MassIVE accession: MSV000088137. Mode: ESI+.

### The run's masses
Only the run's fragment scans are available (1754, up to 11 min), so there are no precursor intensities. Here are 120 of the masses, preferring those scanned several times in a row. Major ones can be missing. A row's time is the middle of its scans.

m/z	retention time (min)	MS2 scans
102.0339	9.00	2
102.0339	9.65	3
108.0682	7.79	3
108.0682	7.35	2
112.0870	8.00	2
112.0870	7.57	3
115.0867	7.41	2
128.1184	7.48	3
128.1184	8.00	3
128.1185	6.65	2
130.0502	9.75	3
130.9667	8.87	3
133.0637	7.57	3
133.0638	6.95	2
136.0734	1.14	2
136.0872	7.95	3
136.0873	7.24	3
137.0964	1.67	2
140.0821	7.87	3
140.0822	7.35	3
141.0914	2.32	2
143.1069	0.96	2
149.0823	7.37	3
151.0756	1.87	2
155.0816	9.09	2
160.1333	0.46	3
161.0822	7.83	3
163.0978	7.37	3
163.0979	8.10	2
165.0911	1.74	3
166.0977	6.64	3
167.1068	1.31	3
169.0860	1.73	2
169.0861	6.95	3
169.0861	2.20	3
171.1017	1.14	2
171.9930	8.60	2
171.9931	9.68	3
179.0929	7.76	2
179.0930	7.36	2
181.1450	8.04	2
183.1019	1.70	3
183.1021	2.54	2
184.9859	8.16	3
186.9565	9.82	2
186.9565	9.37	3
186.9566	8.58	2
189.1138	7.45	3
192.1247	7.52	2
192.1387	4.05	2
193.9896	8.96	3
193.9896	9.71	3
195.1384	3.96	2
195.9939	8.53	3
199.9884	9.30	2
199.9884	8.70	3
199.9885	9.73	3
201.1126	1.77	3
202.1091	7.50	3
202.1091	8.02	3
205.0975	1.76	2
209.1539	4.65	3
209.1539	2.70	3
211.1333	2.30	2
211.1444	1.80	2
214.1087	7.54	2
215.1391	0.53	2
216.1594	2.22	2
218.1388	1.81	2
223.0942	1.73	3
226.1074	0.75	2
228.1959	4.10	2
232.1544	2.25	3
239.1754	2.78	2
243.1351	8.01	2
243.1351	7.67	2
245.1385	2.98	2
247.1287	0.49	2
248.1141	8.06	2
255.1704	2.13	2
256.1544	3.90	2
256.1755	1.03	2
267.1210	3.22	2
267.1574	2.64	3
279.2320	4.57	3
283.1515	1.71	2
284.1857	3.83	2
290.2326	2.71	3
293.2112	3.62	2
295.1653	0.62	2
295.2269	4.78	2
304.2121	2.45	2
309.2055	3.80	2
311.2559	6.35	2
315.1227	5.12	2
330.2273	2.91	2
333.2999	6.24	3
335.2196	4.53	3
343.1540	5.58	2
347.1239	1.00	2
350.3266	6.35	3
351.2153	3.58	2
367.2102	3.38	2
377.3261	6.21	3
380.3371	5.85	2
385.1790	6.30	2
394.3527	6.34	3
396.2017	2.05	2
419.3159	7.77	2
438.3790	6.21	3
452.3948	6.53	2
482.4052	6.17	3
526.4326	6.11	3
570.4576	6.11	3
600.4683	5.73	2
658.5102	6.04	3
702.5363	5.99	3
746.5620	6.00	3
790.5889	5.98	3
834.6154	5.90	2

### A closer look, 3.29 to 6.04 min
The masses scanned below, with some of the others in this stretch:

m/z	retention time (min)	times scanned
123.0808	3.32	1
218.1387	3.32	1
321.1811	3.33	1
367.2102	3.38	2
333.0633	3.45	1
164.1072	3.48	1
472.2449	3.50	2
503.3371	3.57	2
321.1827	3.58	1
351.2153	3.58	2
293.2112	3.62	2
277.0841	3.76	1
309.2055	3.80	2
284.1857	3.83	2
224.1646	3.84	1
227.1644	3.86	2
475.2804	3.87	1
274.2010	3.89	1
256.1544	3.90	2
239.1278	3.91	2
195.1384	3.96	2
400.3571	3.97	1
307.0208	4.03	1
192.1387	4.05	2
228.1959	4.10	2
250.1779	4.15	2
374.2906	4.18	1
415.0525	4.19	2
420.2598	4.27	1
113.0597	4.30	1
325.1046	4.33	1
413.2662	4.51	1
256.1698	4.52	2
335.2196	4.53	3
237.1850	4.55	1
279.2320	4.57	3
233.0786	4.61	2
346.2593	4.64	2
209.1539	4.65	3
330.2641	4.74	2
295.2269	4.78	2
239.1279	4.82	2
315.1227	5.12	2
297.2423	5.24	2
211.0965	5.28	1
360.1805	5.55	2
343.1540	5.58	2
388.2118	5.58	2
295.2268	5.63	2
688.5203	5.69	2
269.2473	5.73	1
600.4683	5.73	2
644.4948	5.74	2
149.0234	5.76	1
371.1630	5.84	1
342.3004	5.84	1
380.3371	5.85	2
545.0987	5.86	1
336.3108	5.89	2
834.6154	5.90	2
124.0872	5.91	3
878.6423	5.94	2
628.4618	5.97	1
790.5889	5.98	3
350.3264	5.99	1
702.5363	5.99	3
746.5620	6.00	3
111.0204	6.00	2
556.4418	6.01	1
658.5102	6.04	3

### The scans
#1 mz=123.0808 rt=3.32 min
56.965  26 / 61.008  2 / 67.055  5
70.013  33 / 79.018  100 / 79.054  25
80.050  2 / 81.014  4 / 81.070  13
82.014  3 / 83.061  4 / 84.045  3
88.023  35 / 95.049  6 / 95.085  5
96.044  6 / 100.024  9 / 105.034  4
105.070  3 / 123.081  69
Likely formula C8H10O ([M+H]+, ion C8H11O+).
Fragment ions: 123.081 precursor; 95.085 C7H11+ loss of CO; 95.049 C6H7O+ loss of C2H4; 81.070 C6H9+ loss of C2H2O; 79.054 C6H7+ loss of C2H4O; 79.018 C5H3O+ loss of C3H8; 67.055 C5H7+ loss of C3H4O

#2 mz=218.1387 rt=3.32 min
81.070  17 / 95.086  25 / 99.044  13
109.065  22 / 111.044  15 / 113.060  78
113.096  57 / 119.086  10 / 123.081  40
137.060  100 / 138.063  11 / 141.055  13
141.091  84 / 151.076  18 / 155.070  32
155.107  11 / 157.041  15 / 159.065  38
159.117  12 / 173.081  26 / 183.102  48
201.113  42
The ion is C10H20NO4+.
Fragment ions: 201.113 C10H17O4+ loss of NH3; 183.102 C10H15O3+ loss of H2O + NH3; 173.081 C8H13O4+ loss of C2H7N; 159.065 C7H11O4+ loss of C3H9N; 155.107 C9H15O2+ loss of CH5NO2; 155.070 C8H11O3+; 151.076 C9H11O2+; 141.091 C8H13O2+ loss of C2H7NO2; 141.055 C7H9O3+; 137.060 C8H9O2+; 123.081 C8H11O+; 119.086 C9H11+; 113.096 C7H13O+; 113.060 C6H9O2+; 111.044 C6H7O2+; 109.065 C7H9O+; 99.044 C5H7O2+; 95.086 C7H11+; 81.070 C6H9+

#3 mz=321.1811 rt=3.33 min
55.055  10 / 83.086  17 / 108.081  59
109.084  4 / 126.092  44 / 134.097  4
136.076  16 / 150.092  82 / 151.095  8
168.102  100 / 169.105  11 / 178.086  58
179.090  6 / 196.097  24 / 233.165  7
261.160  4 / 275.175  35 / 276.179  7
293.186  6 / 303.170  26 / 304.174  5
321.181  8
Likely formula C17H24N2O4 ([M+H]+, ion C17H25N2O4+).
Fragment ions: 321.181 precursor; 303.170 C17H23N2O3+ loss of H2O; 293.186 C16H25N2O3+ loss of CO; 275.175 C16H23N2O2+ loss of CH2O2; 261.160 C15H21N2O2+ loss of C2H4O2; 233.165 C14H21N2O+ loss of C3H4O3; 196.097 C10H14NO3+; 178.086 C10H12NO2+; 168.102 C9H14NO2+; 150.092 C9H12NO+; 136.076 C8H10NO+; 134.097 C9H12N+; 126.092 C7H12NO+; 108.081 C7H10N+; 83.086 C6H11+; 55.055 C4H7+

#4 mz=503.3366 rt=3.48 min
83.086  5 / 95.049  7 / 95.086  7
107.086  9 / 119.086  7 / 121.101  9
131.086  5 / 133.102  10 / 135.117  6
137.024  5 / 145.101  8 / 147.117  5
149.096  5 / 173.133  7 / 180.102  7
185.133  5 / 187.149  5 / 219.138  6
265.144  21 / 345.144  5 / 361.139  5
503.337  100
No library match. Formula: undetermined. Small ions: 173.133 C13H17+, 149.096 C10H13O+, 147.117 C11H15+, 145.101 C11H13+, 135.117 C10H15+, 133.102 C10H13+, 131.086 C10H11+, 121.101 C9H13+, 119.086 C9H11+, 107.086 C8H11+, 95.086 C7H11+, 95.049 C6H7O+, 83.086 C6H11+.

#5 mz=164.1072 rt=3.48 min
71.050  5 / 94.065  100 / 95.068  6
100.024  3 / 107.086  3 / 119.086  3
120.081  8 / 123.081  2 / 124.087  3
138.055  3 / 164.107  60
Likely formula C10H13NO ([M+H]+, ion C10H14NO+).
Fragment ions: 164.107 precursor; 120.081 C8H10N+ loss of C2H4O; 94.065 C6H8N+ loss of C4H6O; 71.050 C4H7O+ loss of C6H7N

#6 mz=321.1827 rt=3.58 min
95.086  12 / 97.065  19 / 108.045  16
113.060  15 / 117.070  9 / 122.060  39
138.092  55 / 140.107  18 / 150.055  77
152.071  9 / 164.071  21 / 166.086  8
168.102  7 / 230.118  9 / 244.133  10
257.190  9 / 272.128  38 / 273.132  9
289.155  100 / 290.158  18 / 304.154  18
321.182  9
Likely formula C17H24N2O4 ([M+H]+, ion C17H25N2O4+).
Fragment ions: 321.182 precursor; 304.154 C17H22NO4+ loss of NH3; 289.155 C16H21N2O3+ loss of CH4O; 272.128 C16H18NO3+; 244.133 C15H18NO2+ loss of C2H7NO2; 230.118 C14H16NO2+ loss of C3H9NO2; 168.102 C9H14NO2+; 166.086 C9H12NO2+; 164.071 C9H10NO2+; 152.071 C8H10NO2+; 150.055 C8H8NO2+; 140.107 C8H14NO+; 138.092 C8H12NO+; 122.060 C7H8NO+; 117.070 C9H9+; 113.060 C6H9O2+; 108.045 C6H6NO+; 97.065 C6H9O+; 95.086 C7H11+

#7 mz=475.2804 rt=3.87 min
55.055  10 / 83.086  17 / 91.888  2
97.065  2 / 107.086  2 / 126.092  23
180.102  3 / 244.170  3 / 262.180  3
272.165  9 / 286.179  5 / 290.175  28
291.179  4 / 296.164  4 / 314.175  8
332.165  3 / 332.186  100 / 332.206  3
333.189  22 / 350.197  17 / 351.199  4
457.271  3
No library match. Formula candidates: C26H39N2O6+ 0.76. Top candidate: [M+H]+ of C26H38N2O6. Under C26H39N2O6+: fragment formulas: 350.197 C19H28NO5+, 332.186 C19H26NO4+, 314.175 C19H24NO3+, 290.175 C17H24NO3+, 286.179 C18H24NO2+, 272.165 C17H22NO2+, 126.092 C7H12NO+, 83.086 C6H11+, 55.055 C4H7+.

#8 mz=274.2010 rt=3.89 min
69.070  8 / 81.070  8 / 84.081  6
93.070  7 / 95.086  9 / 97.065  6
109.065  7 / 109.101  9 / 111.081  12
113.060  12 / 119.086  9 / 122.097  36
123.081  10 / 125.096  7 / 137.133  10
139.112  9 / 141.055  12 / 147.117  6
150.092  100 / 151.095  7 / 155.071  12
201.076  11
Best ion formula, uncertain: C14H28NO4+.
Fragment ions: 150.092 C9H12NO+; 147.117 C11H15+; 141.055 C7H9O3+; 139.112 C9H15O+; 137.133 C10H17+; 125.096 C8H13O+; 123.081 C8H11O+; 122.097 C8H12N+; 119.086 C9H11+; 113.060 C6H9O2+; 111.081 C7H11O+; 109.101 C8H13+; 109.065 C7H9O+; 97.065 C6H9O+; 95.086 C7H11+; 93.070 C7H9+; 84.081 C5H10N+; 81.070 C6H9+; 69.070 C5H9+

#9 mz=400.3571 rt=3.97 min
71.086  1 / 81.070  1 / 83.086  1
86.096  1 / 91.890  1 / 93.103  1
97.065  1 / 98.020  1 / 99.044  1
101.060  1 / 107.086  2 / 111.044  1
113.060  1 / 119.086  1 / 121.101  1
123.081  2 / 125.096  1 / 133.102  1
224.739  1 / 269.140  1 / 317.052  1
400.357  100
Best ion formula, uncertain: C27H46NO+.

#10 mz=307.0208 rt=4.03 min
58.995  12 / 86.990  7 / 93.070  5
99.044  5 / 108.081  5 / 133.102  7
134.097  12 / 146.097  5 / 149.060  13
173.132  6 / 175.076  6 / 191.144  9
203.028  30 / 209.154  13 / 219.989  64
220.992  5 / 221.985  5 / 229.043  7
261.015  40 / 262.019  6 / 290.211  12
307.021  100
Likely formula C13H10N2O3S2 ([M+H]+, ion C13H11N2O3S2+).
Fragment ions: 307.021 precursor; 261.015 C12H9N2OS2+ loss of CH2O2; 229.043 C12H9N2OS+ loss of CH2O2S; 219.989 C10H6NOS2+ loss of C3H5NO2; 203.028 C10H7N2OS+; 175.076 C11H11O2+; 149.060 C9H9O2+; 99.044 C5H7O2+; 86.990 C3H3OS+; 58.995 C2H3S+
Possible structures for C13H10N2O3S2 [M+H]+ (probability): O=C(O)C1CSC(C=Cc2nc3ccc(O)cc3s2)=N1 14%; Cc1nc2scc(-c3cccs3)c2c(=O)n1CC(=O)O 12%; O=C(O)C1CSC(c2csc(-c3ccccc3O)n2)=N1 4%; none of these 70%

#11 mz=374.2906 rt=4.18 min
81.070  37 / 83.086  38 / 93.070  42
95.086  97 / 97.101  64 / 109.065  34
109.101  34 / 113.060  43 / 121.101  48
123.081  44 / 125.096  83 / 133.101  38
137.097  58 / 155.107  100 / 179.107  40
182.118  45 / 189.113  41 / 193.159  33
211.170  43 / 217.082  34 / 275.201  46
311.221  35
Best ion formula, uncertain: C20H40NO5+.
Fragment ions: 311.221 C18H31O4+; 275.201 C18H27O2+; 211.170 C13H23O2+; 193.159 C13H21O+; 189.113 C9H17O4+; 182.118 C10H16NO2+; 179.107 C11H15O2+; 155.107 C9H15O2+; 137.097 C9H13O+; 133.101 C10H13+; 125.096 C8H13O+; 123.081 C8H11O+; 121.101 C9H13+; 113.060 C6H9O2+; 109.101 C8H13+; 109.065 C7H9O+; 97.101 C7H13+; 95.086 C7H11+; 93.070 C7H9+; 83.086 C6H11+; 81.070 C6H9+

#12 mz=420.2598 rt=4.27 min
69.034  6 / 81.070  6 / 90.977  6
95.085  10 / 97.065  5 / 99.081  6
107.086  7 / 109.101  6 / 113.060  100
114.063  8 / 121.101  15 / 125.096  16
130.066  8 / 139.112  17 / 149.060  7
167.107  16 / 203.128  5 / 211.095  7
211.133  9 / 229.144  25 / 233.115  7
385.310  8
Best ion formula, uncertain: C20H38NO8+. A better scan would help confirm this.
Fragment ions: 229.144 C12H21O4+; 211.133 C12H19O3+; 203.128 C10H19O4+; 167.107 C10H15O2+; 149.060 C9H9O2+; 139.112 C9H15O+; 125.096 C8H13O+; 121.101 C9H13+; 113.060 C6H9O2+; 109.101 C8H13+; 107.086 C8H11+; 99.081 C6H11O+; 97.065 C6H9O+; 95.085 C7H11+; 81.070 C6H9+; 69.034 C4H5O+

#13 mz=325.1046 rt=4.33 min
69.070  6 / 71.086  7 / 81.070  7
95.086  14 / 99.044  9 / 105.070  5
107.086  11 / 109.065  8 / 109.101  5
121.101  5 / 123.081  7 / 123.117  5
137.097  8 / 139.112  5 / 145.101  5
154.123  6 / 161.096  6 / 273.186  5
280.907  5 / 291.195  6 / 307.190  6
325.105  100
Best ion formula, uncertain: C17H18NaO5+.
Fragment ions: 325.105 precursor; 161.096 C11H13O+; 145.101 C11H13+; 139.112 C9H15O+; 137.097 C9H13O+; 123.117 C9H15+; 123.081 C8H11O+; 121.101 C9H13+; 109.101 C8H13+; 109.065 C7H9O+; 107.086 C8H11+; 105.070 C8H9+; 99.044 C5H7O2+; 95.086 C7H11+; 81.070 C6H9+; 71.086 C5H11+; 69.070 C5H9+
Possible structures for C17H18O5 [M+Na]+ (probability): 2',4'-Dihydroxy-4,6'-dimethoxydihydrochalcone, COc1ccc(CCC(=O)c2c(O)cc(O)cc2OC)cc1 5%; COc1ccc(CCC(=O)c2c(O)cc(OC)cc2O)cc1 4%; 4,2',6'-Trihydroxy-4'-methoxy-3'-methyldihydrochalcone, COc1cc(O)c(C(=O)CCc2ccc(O)cc2)c(O)c1C 3%; none of these 88%

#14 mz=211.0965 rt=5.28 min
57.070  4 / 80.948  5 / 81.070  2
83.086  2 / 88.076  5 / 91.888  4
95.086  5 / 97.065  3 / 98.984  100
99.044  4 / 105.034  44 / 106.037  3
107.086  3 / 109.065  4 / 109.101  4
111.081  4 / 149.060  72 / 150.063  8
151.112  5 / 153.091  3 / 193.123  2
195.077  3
Likely formula C11H14O4 ([M+H]+, ion C11H15O4+).
Fragment ions: 149.060 C9H9O2+ loss of C2H6O2; 111.081 C7H11O+; 109.101 C8H13+; 109.065 C7H9O+; 105.034 C7H5O+; 95.086 C7H11+; 57.070 C4H9+
Possible structures for C11H14O4 [M+H]+ (probability): 2-(2-Hydroxyethoxy)ethyl benzoate, O=C(OCCOCCO)c1ccccc1 31%; none of these 69%

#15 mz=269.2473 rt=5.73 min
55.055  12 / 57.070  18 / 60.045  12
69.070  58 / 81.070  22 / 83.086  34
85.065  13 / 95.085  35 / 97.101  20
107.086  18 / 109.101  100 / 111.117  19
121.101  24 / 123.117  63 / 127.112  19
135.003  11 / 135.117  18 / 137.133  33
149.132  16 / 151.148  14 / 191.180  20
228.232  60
Likely formula C17H32O2 ([M+H]+, ion C17H33O2+).
Fragment ions: 191.180 C14H23+; 151.148 C11H19+; 137.133 C10H17+; 135.117 C10H15+; 127.112 C8H15O+; 123.117 C9H15+; 121.101 C9H13+; 111.117 C8H15+; 109.101 C8H13+; 107.086 C8H11+; 97.101 C7H13+; 95.085 C7H11+; 85.065 C5H9O+; 83.086 C6H11+; 81.070 C6H9+; 69.070 C5H9+; 57.070 C4H9+; 55.055 C4H7+
Possible structures for C17H32O2 [M+H]+ (probability): CC(O)CC1C(C)(O)CCC2C(C)(C)CCCC21C 16%; none of these 84%

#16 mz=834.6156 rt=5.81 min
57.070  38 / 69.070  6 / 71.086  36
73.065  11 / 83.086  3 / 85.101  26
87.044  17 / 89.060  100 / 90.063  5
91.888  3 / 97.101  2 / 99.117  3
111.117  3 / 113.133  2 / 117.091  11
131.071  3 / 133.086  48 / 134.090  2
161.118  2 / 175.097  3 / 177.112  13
Likely formula C41H84O15 ([M+NH4]+, ion C41H88NO15+). Likely class: Organooxygen compounds.
Fragment ions: 177.112 C8H17O4+; 133.086 C6H13O3+; 117.091 C6H13O2+; 89.060 C4H9O2+; 87.044 C4H7O2+; 85.101 C6H13+; 73.065 C4H9O+; 71.086 C5H11+; 69.070 C5H9+; 57.070 C4H9+
Possible structures for C41H84O15 [M+NH4]+ (probability): CCCCCCCCCCCCCOCCOCCOCCOCCOCCOCCOCCOCCOCCOCCOCCOCCOCCOCCO 28%; CC(C)CCCCCCCCCCOCCOCCOCCOCCOCCOCCOCCOCCOCCOCCOCCOCCOCCOCCO 6%; none of these 66%

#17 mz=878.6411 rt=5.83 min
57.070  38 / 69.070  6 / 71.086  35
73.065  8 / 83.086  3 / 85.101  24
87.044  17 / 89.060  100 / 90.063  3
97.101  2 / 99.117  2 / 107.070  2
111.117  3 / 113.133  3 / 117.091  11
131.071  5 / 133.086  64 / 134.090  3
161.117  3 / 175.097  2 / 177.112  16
Tentatively CCCCCCCCCCCCCOCCOCCOCCOCCOCCOCCOCCOCCOCCOCCOCCOCCOCCOCCOCCO or a related isomer (C43H88O16, [M+NH4]+).
Fragment ions: 177.112 C8H17O4+; 133.086 C6H13O3+; 131.071 C6H11O3+; 117.091 C6H13O2+; 89.060 C4H9O2+; 87.044 C4H7O2+; 85.101 C6H13+; 73.065 C4H9O+; 71.086 C5H11+; 69.070 C5H9+; 57.070 C4H9+
Possible structures for C43H88O16 [M+NH4]+ (probability): CCCCCCCCCCCCCOCCOCCOCCOCCOCCOCCOCCOCCOCCOCCOCCOCCOCCOCCOCCO 28%; CC(C)CCCCCCCCCCOCCOCCOCCOCCOCCOCCOCCOCCOCCOCCOCCOCCOCCOCCOCCO 7%; none of these 65%

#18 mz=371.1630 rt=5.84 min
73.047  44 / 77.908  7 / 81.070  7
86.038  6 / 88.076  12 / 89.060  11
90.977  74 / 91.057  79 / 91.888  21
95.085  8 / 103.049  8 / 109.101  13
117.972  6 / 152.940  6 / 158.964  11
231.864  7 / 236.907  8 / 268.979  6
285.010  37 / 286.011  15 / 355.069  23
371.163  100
Best ion formula, uncertain: C25H23O3+. Possibly formed in the source. Much of the strong signal is not assigned to this ion.

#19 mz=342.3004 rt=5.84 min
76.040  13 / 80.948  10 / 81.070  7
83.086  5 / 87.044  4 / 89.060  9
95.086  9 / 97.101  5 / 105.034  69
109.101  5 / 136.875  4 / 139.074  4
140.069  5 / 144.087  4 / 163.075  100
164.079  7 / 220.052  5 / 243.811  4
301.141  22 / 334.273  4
Best ion formula, uncertain: C20H40NO3+.

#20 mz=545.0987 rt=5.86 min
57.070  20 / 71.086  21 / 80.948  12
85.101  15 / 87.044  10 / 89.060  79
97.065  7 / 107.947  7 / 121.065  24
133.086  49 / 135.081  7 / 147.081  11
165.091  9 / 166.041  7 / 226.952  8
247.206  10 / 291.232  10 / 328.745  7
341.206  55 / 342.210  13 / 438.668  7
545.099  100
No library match. Formula: undetermined. Small ions: 135.081 C9H11O+, 133.086 C6H13O3+, 121.065 C8H9O+, 97.065 C6H9O+, 89.060 C4H9O2+, 87.044 C4H7O2+, 85.101 C6H13+, 71.086 C5H11+, 57.070 C4H9+. Commonly read as 133.086 (polyethylene glycol unit), 89.060 (polyethylene glycol unit), though other structures fit.

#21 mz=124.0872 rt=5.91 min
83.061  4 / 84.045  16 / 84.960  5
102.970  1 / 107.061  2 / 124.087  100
Best ion formula, uncertain: C6H10N3+.

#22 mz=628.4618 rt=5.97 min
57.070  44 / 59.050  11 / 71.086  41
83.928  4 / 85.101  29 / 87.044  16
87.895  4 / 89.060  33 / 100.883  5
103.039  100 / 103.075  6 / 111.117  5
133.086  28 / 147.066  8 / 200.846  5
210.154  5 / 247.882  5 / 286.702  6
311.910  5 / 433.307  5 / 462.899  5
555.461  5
Tentatively CCCCCCCCCCCCCOCCOCCOCCOCCOCCOCCOCCOCCOCC(=O)O or a related isomer (C31H62O11, [M+NH4]+). Likely class: Carboxylic acids and derivatives.
Fragment ions: 147.066 C6H11O4+; 133.086 C6H13O3+; 111.117 C8H15+; 103.075 C5H11O2+; 103.039 C4H7O3+; 89.060 C4H9O2+; 87.044 C4H7O2+; 85.101 C6H13+; 71.086 C5H11+; 59.050 C3H7O+; 57.070 C4H9+

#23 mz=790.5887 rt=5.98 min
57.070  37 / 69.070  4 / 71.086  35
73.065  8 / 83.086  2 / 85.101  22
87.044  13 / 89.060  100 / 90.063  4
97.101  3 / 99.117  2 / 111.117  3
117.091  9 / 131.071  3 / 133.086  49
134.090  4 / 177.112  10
Likely formula C39H80O14 ([M+NH4]+, ion C39H84NO14+).
Fragment ions: 177.112 C8H17O4+; 133.086 C6H13O3+; 117.091 C6H13O2+; 89.060 C4H9O2+; 87.044 C4H7O2+; 85.101 C6H13+; 73.065 C4H9O+; 71.086 C5H11+; 57.070 C4H9+
Possible structures for C39H80O14 [M+NH4]+ (probability): CCCCCCCCCCCCCOCCOCCOCCOCCOCCOCCOCCOCCOCCOCCOCCOCCOCCO 26%; CC(C)CCCCCCCCCCOCCOCCOCCOCCOCCOCCOCCOCCOCCOCCOCCOCCOCCO 5%; none of these 69%

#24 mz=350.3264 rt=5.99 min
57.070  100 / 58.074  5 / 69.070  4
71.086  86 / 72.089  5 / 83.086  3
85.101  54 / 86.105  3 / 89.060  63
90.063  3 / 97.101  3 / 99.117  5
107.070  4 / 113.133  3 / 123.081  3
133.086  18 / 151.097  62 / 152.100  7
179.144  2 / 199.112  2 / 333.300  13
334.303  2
Tentatively 2-[2-(2-tridecoxyethoxy)ethoxy]ethanol, CCCCCCCCCCCCCOCCOCCOCCO or a related isomer (C19H40O4, [M+NH4]+).
Fragment ions: 333.300 C19H41O4+ loss of NH3; 151.097 C6H15O4+; 99.117 C7H15+; 85.101 C6H13+; 71.086 C5H11+; 69.070 C5H9+; 57.070 C4H9+

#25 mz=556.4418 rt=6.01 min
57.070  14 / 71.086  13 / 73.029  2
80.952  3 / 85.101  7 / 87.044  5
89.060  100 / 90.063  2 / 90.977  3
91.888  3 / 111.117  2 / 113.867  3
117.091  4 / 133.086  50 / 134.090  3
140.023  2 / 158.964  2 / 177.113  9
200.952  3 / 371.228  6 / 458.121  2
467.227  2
[M+NH4]+ of C28H58O9; probably Octaethylene glycol monododecyl ether, CCCCCCCCCCCCOCCOCCOCCOCCOCCOCCOCCOCCO or a near isomer.
Fragment ions: 371.228 C16H35O9+; 177.113 C8H17O4+; 133.086 C6H13O3+; 117.091 C6H13O2+; 89.060 C4H9O2+; 87.044 C4H7O2+; 85.101 C6H13+; 71.086 C5H11+; 57.070 C4H9+

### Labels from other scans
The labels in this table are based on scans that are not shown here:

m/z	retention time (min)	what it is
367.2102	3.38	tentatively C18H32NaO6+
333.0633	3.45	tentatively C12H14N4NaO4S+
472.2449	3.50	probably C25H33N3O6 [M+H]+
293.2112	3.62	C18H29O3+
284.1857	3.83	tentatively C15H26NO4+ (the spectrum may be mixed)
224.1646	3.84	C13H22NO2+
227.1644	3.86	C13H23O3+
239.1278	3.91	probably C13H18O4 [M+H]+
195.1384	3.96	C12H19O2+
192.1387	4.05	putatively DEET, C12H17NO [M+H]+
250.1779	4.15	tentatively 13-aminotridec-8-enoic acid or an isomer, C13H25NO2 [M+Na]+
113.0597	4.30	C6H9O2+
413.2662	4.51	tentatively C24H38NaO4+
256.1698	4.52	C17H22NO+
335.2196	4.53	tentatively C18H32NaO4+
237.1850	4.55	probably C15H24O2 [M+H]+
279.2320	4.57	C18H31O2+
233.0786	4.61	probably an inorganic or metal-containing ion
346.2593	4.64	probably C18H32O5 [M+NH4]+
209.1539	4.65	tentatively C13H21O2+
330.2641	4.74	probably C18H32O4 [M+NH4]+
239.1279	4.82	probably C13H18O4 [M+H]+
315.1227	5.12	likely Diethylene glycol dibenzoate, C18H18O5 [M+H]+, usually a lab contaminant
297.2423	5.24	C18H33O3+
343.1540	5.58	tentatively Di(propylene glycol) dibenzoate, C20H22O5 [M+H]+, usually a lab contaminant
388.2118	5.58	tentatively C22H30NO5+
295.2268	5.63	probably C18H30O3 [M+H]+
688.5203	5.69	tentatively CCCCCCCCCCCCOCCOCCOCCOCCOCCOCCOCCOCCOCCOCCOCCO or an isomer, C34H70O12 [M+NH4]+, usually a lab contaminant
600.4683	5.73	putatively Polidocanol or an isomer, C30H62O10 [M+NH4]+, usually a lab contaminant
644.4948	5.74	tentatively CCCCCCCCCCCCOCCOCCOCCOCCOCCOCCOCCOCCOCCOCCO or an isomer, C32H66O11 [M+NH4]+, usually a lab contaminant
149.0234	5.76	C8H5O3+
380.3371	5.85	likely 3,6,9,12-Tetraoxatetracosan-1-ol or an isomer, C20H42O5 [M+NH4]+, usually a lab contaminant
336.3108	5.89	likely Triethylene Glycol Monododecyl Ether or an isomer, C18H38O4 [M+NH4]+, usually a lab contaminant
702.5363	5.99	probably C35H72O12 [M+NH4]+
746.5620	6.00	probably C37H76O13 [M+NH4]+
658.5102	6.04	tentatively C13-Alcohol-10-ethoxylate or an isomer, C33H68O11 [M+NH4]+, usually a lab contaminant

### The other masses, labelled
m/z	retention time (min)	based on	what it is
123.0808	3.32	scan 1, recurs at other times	probably C8H10O [M+H]+ (perhaps background, or a peak's tail)
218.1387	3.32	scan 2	C10H20NO4+
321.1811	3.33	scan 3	probably C17H24N2O4 [M+H]+
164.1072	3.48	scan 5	probably C10H13NO [M+H]+
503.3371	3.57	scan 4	unknown
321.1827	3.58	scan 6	probably C17H24N2O4 [M+H]+
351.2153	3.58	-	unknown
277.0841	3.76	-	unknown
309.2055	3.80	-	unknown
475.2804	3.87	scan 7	unknown
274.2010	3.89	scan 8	tentatively C14H28NO4+
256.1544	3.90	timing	probably [M+NH4]+ of the molecule that gives 239.1278 (C13H18O4)
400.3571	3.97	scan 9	tentatively C27H46NO+
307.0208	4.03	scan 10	probably C13H10N2O3S2 [M+H]+
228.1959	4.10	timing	probably [M+H]+ of the molecule that gives 250.1779 (tentatively 13-aminotridec-8-enoic acid or an isomer)
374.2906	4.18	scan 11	tentatively C20H40NO5+
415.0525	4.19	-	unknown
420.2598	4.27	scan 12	tentatively C20H38NO8+
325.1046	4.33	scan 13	tentatively C17H18NaO5+
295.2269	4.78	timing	probably [M+H-H2O]+ of the molecule that gives 330.2641 (C18H32O4)
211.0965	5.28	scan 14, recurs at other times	probably C11H14O4 [M+H]+ (perhaps background, or a peak's tail)
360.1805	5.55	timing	probably [M+NH4]+ of the molecule that gives 343.1540 (tentatively Di(propylene glycol) dibenzoate), usually a lab contaminant
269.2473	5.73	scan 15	probably C17H32O2 [M+H]+
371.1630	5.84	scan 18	tentatively C25H23O3+ (the spectrum may be mixed)
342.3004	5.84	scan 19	tentatively C20H40NO3+
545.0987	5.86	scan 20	unknown
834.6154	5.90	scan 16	probably C41H84O15 [M+NH4]+
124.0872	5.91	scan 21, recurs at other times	tentatively C6H10N3+ (perhaps background, or a peak's tail)
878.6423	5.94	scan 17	tentatively CCCCCCCCCCCCCOCCOCCOCCOCCOCCOCCOCCOCCOCCOCCOCCOCCOCCOCCOCCO or an isomer, C43H88O16 [M+NH4]+, usually a lab contaminant
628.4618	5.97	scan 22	tentatively CCCCCCCCCCCCCOCCOCCOCCOCCOCCOCCOCCOCCOCC(=O)O or an isomer, C31H62O11 [M+NH4]+, usually a lab contaminant
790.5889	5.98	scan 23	probably C39H80O14 [M+NH4]+
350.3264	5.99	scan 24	tentatively 2-[2-(2-tridecoxyethoxy)ethoxy]ethanol or an isomer, C19H40O4 [M+NH4]+, usually a lab contaminant
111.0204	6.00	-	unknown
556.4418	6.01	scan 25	likely Octaethylene glycol monododecyl ether or an isomer, C28H58O9 [M+NH4]+, usually a lab contaminant

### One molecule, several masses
- At 3.91 min, 2 masses probably come from one molecule, C13H18O4: 239.1278 [M+H]+ and 256.1544 [M+NH4]+.
- At 4.15 min, 2 masses probably come from one molecule, tentatively 13-aminotridec-8-enoic acid or an isomer (C13H25NO2): 250.1779 [M+Na]+ and 228.1959 [M+H]+.
- At 4.74 min, 2 masses probably come from one molecule, C18H32O4: 330.2641 [M+NH4]+ and 295.2269 [M+H-H2O]+.
- At 5.58 min, 2 masses probably come from one molecule, tentatively Di(propylene glycol) dibenzoate (C20H22O5), usually a lab contaminant: 343.1540 [M+H]+ and 360.1805 [M+NH4]+.